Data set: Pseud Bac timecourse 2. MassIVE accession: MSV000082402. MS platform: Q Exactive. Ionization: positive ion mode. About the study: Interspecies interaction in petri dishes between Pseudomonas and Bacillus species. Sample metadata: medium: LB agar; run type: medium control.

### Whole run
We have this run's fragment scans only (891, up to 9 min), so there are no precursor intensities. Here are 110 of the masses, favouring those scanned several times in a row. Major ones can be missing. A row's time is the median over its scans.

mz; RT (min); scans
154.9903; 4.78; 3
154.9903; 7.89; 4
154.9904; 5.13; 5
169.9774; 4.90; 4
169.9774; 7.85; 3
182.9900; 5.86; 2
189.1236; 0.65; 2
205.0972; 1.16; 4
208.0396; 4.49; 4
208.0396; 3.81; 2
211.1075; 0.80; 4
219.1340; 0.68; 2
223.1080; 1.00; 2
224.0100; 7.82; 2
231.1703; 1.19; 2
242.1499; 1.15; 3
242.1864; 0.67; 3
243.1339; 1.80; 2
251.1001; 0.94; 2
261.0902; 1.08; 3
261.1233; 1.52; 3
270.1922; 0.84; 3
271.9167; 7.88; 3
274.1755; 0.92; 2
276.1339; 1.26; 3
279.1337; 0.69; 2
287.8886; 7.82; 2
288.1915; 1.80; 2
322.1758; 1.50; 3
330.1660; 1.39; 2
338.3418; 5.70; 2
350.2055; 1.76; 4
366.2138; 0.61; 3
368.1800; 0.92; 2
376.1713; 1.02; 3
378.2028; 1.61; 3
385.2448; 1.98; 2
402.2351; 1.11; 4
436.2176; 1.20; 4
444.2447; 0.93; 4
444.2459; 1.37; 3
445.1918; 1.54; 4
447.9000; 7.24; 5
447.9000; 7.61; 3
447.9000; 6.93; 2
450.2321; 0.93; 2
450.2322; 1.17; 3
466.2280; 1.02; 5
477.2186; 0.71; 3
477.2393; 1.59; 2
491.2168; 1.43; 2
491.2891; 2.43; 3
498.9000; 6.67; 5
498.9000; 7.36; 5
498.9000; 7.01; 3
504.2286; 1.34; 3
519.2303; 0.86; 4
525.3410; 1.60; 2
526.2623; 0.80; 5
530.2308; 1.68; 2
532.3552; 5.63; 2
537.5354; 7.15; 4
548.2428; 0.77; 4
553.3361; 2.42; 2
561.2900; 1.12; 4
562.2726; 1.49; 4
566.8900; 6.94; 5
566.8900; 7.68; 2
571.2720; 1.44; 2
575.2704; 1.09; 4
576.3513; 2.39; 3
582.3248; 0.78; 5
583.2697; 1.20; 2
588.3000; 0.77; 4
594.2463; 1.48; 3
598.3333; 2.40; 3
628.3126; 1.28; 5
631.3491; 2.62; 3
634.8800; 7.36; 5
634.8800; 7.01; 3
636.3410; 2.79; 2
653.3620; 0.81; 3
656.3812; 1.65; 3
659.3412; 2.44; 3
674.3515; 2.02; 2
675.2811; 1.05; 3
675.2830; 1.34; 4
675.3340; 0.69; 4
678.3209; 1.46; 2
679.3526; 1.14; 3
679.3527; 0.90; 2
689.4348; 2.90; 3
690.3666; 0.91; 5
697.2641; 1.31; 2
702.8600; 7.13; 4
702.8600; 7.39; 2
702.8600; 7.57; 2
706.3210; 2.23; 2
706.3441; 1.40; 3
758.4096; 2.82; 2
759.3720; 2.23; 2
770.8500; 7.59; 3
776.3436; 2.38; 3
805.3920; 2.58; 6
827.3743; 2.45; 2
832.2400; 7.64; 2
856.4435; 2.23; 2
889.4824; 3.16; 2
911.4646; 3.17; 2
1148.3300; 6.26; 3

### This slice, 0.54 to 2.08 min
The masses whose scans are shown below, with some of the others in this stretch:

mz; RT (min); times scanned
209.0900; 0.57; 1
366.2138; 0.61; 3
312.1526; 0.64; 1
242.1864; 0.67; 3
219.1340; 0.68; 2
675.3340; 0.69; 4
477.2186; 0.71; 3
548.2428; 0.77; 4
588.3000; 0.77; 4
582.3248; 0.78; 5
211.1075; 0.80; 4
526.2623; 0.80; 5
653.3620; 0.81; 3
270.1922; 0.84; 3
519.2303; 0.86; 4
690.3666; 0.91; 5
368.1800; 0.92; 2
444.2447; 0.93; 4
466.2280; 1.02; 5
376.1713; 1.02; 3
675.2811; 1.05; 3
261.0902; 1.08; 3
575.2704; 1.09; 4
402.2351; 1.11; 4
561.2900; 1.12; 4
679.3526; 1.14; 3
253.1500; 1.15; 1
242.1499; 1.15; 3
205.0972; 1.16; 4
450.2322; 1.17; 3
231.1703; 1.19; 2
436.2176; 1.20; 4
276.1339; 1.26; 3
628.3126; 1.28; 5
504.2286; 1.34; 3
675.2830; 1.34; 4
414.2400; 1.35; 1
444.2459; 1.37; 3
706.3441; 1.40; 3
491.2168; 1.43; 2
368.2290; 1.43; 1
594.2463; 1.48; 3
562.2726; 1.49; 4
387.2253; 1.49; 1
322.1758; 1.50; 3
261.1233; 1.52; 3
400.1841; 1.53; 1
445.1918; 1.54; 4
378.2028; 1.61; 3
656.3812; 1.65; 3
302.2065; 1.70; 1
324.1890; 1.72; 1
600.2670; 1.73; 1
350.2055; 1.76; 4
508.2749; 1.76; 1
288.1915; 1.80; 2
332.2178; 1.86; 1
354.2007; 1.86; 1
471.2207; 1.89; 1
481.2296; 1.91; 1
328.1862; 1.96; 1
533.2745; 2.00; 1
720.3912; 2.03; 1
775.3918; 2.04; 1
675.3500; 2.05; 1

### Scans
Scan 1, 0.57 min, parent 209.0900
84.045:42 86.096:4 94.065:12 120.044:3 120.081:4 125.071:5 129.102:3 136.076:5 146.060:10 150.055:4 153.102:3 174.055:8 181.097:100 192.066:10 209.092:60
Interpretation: By mass alone: 94.065 C6H8N+, 84.045 C4H6NO+. Commonly read as 84.045 (glutamate or glutamine fragment), though other structures fit.

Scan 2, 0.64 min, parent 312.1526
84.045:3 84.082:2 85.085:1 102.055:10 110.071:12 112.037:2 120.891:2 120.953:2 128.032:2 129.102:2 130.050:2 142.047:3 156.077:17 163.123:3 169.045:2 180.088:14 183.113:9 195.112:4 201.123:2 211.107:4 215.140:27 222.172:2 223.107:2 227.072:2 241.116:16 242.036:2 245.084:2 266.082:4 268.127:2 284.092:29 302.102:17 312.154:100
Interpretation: C12H23N3NaO5+; most likely C12H23N3O5 as [M+Na]+. No structure assigned. This ion alone may not settle the call.

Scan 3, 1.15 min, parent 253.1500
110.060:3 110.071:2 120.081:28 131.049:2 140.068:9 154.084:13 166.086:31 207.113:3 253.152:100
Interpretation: Best ion formula, uncertain: C8H21N4O5+. May be an in-source fragment.

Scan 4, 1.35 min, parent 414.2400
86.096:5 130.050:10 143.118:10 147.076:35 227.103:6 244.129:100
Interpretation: Ranked ion formulas (unconfirmed): C23H32N3O4+ 0.28. By mass alone: 147.076 C5H11N2O3+, 130.050 C5H8NO3+, 86.096 C5H12N+.

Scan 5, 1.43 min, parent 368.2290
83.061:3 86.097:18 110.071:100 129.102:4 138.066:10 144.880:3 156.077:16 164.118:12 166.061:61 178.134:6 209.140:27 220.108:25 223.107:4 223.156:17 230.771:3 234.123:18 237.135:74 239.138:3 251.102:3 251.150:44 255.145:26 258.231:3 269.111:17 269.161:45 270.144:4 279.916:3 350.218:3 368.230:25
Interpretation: Assigned ions: 269.161 C12H21N4O3+, 237.135 C11H17N4O2+, 166.061 C7H8N3O2+, 110.071 C5H8N3+. [M+H]+ of C17H29N5O4; a weak lead is CC(C)CC(NC(=O)C(Cc1cnc[nH]1)NC(=O)C(N)C(C)C)C(=O)O or something close to it. Class: Polypeptides.
Ranked candidates for C17H29N5O4 [M+H]+: CCC(C)C(NC(=O)C(Cc1cnc[nH]1)NC(=O)C(N)C(C)C)C(=O)O 12%; CC(C)CC(NC(=O)C(Cc1cnc[nH]1)NC(=O)C(N)C(C)C)C(=O)O 12%; not listed 76%

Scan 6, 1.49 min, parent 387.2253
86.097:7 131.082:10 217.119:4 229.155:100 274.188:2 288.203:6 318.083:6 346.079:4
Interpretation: Fragments: 229.155 C11H21N2O3+, 217.119 C9H17N2O4+, 131.082 C5H11N2O2+, 86.097 C5H12N+. C17H31N4O6+; most likely C17H30N4O6 as [M+H]+. No structure assigned.

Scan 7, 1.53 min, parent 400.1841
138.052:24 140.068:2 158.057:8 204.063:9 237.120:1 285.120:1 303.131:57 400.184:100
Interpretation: Fragment formulas: 303.131 C14H20N2NaO4+, 138.052 C5H9NNaO2+. [M+Na]+ of C19H27N3O5; a weak lead is Tyr-Val-Pro, CC(C)C(NC(=O)C(N)Cc1ccc(O)cc1)C(=O)N1CCCC1C(=O)O or something close to it. Class: Carboxylic acids and derivatives.
Ranked candidates for C19H27N3O5 [M+Na]+: Tyr-Val-Pro, CC(C)C(NC(=O)C(N)Cc1ccc(O)cc1)C(=O)N1CCCC1C(=O)O 19%; Val-Tyr-Pro, CC(C)C(N)C(=O)NC(Cc1ccc(O)cc1)C(=O)N1CCCC1C(=O)O 12%; not listed 69%

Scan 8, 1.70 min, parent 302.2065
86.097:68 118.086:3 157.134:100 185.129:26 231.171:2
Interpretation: [M+H]+ of C14H27N3O4; a weak lead is Ala-Ile-Val, CCC(C)C(NC(=O)C(C)N)C(=O)NC(C(=O)O)C(C)C or something close to it.

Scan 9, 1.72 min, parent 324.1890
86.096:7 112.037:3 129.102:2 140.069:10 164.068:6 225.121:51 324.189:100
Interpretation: Elutes with scan 8, and the two masses fit one molecule, C14H27N3O4, as [M+H]+ there and [M+Na]+ here. So this ion is probably C14H27N3NaO4+.
Ranked candidates for C14H27N3O4 [M+Na]+: Leu-Ala-Val, CC(C)CC(N)C(=O)NC(C)C(=O)NC(C(=O)O)C(C)C 8%; Ile-Ala-Val, CCC(C)C(N)C(=O)NC(C)C(=O)NC(C(=O)O)C(C)C 7%; Ala-Leu-Val, CC(C)CC(NC(=O)C(C)N)C(=O)NC(C(=O)O)C(C)C 6%; Ala-Ile-Val, CCC(C)C(NC(=O)C(C)N)C(=O)NC(C(=O)O)C(C)C 5%; not listed 74%

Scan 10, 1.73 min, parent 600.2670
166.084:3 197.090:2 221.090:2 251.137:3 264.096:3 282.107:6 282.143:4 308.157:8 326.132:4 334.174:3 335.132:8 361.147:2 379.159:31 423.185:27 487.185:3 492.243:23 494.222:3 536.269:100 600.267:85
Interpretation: C24H43N5NaO9S+; most likely C24H43N5O9S as [M+Na]+. No structure assigned. Class: Polypeptides. This ion alone may not settle the call.

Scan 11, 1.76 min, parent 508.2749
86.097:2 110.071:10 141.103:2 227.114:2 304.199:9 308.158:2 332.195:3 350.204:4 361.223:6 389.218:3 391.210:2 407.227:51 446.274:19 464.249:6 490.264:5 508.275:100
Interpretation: C22H39N5NaO7+; most likely C22H39N5O7 as [M+Na]+. No structure assigned. Class: Polypeptides.

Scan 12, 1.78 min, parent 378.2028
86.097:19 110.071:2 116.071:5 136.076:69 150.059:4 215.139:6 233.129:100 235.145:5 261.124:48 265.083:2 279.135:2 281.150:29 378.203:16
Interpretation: This mass peaks at the same time as that of scan 7, and the two masses fit one molecule, C19H27N3O5, as [M+Na]+ there and [M+H]+ here. That would make the ion C19H28N3O5+.
Ranked candidates for C19H27N3O5 [M+H]+: Pro-Tyr-Val, CC(C)C(NC(=O)C(Cc1ccc(O)cc1)NC(=O)C1CCCN1)C(=O)O 48%; not listed 52%

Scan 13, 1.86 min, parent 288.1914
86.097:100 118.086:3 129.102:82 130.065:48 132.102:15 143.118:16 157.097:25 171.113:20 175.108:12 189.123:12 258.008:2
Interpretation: Peaks explained: 130.065 C9H8N+, 129.102 C6H13N2O+, 86.097 C5H12N+. C13H26N3O4+; most likely C13H25N3O4 as [M+H]+. No structure assigned.
Ranked candidates for C13H25N3O4 [M+H]+: Gly-Val-Leu, CC(C)CC(NC(=O)C(NC(=O)CN)C(C)C)C(=O)O 10%; Gly-Leu-Val, CC(C)CC(NC(=O)CN)C(=O)NC(C(=O)O)C(C)C 8%; Leu-Gly-Val, CC(C)CC(N)C(=O)NCC(=O)NC(C(=O)O)C(C)C 7%; Gly-Ile-Val, CCC(C)C(NC(=O)CN)C(=O)NC(C(=O)O)C(C)C 6%; Gly-Val-Ile, CCC(C)C(NC(=O)C(NC(=O)CN)C(C)C)C(=O)O 5%; not listed 64%

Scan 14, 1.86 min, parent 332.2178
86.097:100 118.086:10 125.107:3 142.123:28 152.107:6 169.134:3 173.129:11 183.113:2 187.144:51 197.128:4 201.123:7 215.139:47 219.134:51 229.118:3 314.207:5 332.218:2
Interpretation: Peaks explained: 219.134 C9H19N2O4+, 215.139 C10H19N2O3+, 187.144 C9H19N2O2+, 86.097 C5H12N+. [M+H]+ of C15H29N3O5; a weak lead is Ile-Thr-Val, CCC(C)C(N)C(=O)NC(C(=O)NC(C(=O)O)C(C)C)C(C)O or something close to it. Class: Polypeptides.
Ranked candidates for C15H29N3O5 [M+H]+: Ile-Thr-Val, CCC(C)C(N)C(=O)NC(C(=O)NC(C(=O)O)C(C)C)C(C)O 41%; Leu-Thr-Val, CC(C)CC(N)C(=O)NC(C(=O)NC(C(=O)O)C(C)C)C(C)O 7%; not listed 52%

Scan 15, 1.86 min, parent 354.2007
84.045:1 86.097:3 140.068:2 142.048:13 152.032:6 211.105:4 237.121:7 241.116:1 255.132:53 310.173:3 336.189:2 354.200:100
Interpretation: Comes out with scan 14, and together they fit one molecule, C15H29N3O5, as [M+H]+ there and [M+Na]+ here. The ion is then C15H29N3NaO5+.

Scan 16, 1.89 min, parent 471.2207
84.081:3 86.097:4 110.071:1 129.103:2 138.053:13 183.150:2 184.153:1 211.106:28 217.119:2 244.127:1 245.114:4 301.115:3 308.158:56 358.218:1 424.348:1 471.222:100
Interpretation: Fragment formulas: 308.158 C13H23N3NaO4+, 211.106 C8H16N2NaO3+, 138.053 C5H9NNaO2+. C22H32N4NaO6+; most likely C22H32N4O6 as [M+Na]+. No structure assigned. Class: Polypeptides.

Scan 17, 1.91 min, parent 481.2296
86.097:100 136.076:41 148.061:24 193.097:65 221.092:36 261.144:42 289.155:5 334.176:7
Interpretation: Assigned product ions: 261.144 C11H21N2O5+, 221.092 C11H13N2O3+, 193.097 C10H13N2O2+, 148.061 C5H10NO4+, 136.076 C8H10NO+, 86.097 C5H12N+. C22H33N4O8+; most likely C22H32N4O8 as [M+H]+. No structure assigned. Class: Polypeptides.
Ranked candidates for C22H32N4O8 [M+H]+: CC(C)CC(NC(=O)C(Cc1ccc(O)cc1)NC(=O)CN)C(=O)NC(CCC(=O)O)C(=O)O (in silico) 19%; CCC(C)C(NC(=O)C(Cc1ccc(O)cc1)NC(=O)CN)C(=O)NC(CCC(=O)O)C(=O)O (in silico) 3%; not listed 78%

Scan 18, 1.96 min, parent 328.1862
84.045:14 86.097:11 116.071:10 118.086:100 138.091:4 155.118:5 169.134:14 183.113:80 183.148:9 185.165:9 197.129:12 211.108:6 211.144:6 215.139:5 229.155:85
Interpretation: Fragment formulas: 229.155 C11H21N2O3+, 197.129 C10H17N2O2+, 183.113 C9H15N2O2+, 169.134 C9H17N2O+, 118.086 C5H12NO2+, 84.045 C4H6NO+. C15H26N3O5+; most likely C15H25N3O5 as [M+H]+. No structure assigned.
Ranked candidates: CC(C)C(NC(=O)C(NC(=O)C1CCC(=O)N1)C(C)C)C(=O)O as [M+H]+ (in silico) 19%; Glu-Val-Val, CC(C)C(NC(=O)C(NC(=O)C(N)CCC(=O)O)C(C)C)C(=O)O as [M+H-H2O]+ 3%; not listed 78%

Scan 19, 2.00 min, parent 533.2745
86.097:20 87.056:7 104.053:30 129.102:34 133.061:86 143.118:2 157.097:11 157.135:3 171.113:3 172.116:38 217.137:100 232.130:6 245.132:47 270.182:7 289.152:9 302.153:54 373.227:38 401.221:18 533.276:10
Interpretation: Peaks explained: 302.153 C13H24N3O3S+, 217.137 C10H21N2OS+, 133.061 C4H9N2O3+. C22H41N6O7S+; most likely C22H40N6O7S as [M+H]+. No structure assigned. Class: Carboxylic acids and derivatives.
Ranked candidates for C22H40N6O7S [M+H]+: CSCCC(N)C(=O)NC(CC(C)C)C(=O)NCC(=O)NC(C(=O)NC(CC(N)=O)C(=O)O)C(C)C (in silico) 15%; not listed 85%

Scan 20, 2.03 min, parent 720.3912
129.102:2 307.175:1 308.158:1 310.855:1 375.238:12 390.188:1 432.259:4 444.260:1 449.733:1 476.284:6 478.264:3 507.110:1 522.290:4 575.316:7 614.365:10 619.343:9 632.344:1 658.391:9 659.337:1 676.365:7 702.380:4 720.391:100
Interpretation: Fragments: 658.391 C31H53N7NaO7+, 575.316 C26H44N6NaO7+. C32H55N7NaO10+; most likely C32H55N7O10 as [M+Na]+. No structure assigned. Class: Polypeptides.

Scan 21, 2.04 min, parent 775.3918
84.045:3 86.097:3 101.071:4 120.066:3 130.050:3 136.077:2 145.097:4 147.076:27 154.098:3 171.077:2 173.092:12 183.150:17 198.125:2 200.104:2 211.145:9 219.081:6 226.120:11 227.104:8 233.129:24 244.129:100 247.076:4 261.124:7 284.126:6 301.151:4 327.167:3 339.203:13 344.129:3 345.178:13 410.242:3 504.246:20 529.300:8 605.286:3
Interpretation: By mass alone: 173.092 C7H13N2O3+, 147.076 C5H11N2O3+.

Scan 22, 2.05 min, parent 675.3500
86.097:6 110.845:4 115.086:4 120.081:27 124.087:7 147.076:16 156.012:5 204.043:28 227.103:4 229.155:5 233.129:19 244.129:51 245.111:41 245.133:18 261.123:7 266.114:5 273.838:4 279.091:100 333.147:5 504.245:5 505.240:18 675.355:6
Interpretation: By mass alone: 147.076 C5H11N2O3+, 120.081 C8H10N+, 86.097 C5H12N+. Commonly read as 120.081 (phenylalanine immonium), though other structures fit.

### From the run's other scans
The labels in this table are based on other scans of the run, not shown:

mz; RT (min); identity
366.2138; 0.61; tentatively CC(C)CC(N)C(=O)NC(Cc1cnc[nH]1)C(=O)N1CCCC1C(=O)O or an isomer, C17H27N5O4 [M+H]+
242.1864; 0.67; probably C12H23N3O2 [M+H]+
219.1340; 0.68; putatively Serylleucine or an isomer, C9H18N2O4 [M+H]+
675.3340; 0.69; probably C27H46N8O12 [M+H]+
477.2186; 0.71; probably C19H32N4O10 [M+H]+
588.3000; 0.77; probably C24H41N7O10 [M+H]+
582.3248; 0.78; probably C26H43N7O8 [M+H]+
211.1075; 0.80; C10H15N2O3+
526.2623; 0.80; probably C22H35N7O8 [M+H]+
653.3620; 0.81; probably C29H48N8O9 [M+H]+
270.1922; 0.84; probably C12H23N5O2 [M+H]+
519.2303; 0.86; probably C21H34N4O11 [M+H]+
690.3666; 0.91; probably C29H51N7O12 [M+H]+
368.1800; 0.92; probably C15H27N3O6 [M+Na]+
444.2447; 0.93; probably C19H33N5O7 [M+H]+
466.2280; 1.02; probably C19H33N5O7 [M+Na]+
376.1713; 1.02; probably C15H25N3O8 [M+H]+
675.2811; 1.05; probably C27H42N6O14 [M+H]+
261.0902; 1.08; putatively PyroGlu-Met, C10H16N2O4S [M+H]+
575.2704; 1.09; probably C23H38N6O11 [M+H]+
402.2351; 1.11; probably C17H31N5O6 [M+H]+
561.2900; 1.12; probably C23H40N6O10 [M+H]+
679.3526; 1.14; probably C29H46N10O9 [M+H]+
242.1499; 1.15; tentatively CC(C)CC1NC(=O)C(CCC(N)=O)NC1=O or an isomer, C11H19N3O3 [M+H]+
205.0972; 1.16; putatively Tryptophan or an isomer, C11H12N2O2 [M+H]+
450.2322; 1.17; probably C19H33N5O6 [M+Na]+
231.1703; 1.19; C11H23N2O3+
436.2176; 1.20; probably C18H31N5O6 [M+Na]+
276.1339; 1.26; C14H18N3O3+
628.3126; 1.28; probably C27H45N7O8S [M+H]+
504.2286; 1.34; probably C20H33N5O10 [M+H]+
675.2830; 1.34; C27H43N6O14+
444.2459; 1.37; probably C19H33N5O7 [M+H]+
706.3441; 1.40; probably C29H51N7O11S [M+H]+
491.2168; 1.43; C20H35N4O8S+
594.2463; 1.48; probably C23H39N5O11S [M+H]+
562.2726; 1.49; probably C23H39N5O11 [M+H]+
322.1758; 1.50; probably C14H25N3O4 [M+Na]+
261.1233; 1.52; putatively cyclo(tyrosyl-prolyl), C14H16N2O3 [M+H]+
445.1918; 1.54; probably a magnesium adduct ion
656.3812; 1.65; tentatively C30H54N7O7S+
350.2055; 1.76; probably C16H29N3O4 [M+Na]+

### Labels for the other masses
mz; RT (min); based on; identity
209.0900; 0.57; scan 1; not assigned
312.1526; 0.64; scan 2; probably C12H23N3O5 [M+Na]+
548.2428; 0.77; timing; probably [M+Na]+ of the molecule that gives 526.2623 (C22H35N7O8)
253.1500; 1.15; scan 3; tentatively C8H21N4O5+
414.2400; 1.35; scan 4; not assigned
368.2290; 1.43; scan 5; tentatively CC(C)CC(NC(=O)C(Cc1cnc[nH]1)NC(=O)C(N)C(C)C)C(=O)O or an isomer, C17H29N5O4 [M+H]+
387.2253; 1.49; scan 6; probably C17H30N4O6 [M+H]+
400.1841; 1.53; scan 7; tentatively Tyr-Val-Pro or an isomer, C19H27N3O5 [M+Na]+
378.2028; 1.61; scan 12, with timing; probably [M+H]+ of the molecule that gives 400.1841 (tentatively Tyr-Val-Pro or an isomer)
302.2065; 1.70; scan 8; tentatively Ala-Ile-Val or an isomer, C14H27N3O4 [M+H]+
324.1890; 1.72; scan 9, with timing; probably [M+Na]+ of the molecule that gives 302.2065 (tentatively Ala-Ile-Val or an isomer)
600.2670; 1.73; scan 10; probably C24H43N5O9S [M+Na]+
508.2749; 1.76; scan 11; probably C22H39N5O7 [M+Na]+
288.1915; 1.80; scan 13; probably C13H25N3O4 [M+H]+
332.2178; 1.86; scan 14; tentatively Ile-Thr-Val or an isomer, C15H29N3O5 [M+H]+
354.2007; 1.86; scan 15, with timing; probably [M+Na]+ of the molecule that gives 332.2178 (tentatively Ile-Thr-Val or an isomer)
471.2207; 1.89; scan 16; probably C22H32N4O6 [M+Na]+
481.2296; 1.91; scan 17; probably C22H32N4O8 [M+H]+
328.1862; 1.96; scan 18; probably C15H25N3O5 [M+H]+
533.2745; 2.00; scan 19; probably C22H40N6O7S [M+H]+
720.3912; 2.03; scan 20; probably C32H55N7O10 [M+Na]+
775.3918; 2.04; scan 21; not assigned
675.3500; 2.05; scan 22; not assigned

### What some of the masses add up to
- At 0.80 min, 2 masses probably come from one molecule, C22H35N7O8: 526.2623 [M+H]+ and 548.2428 [M+Na]+.
- At 1.53 min, 2 masses probably come from one molecule, tentatively Tyr-Val-Pro or an isomer (C19H27N3O5): 400.1841 [M+Na]+ and 378.2028 [M+H]+.
- At 1.70 min, 2 masses probably come from one molecule, tentatively Ala-Ile-Val or an isomer (C14H27N3O4): 302.2065 [M+H]+ and 324.1890 [M+Na]+.
- At 1.86 min, 2 masses probably come from one molecule, tentatively Ile-Thr-Val or an isomer (C15H29N3O5): 332.2178 [M+H]+ and 354.2007 [M+Na]+.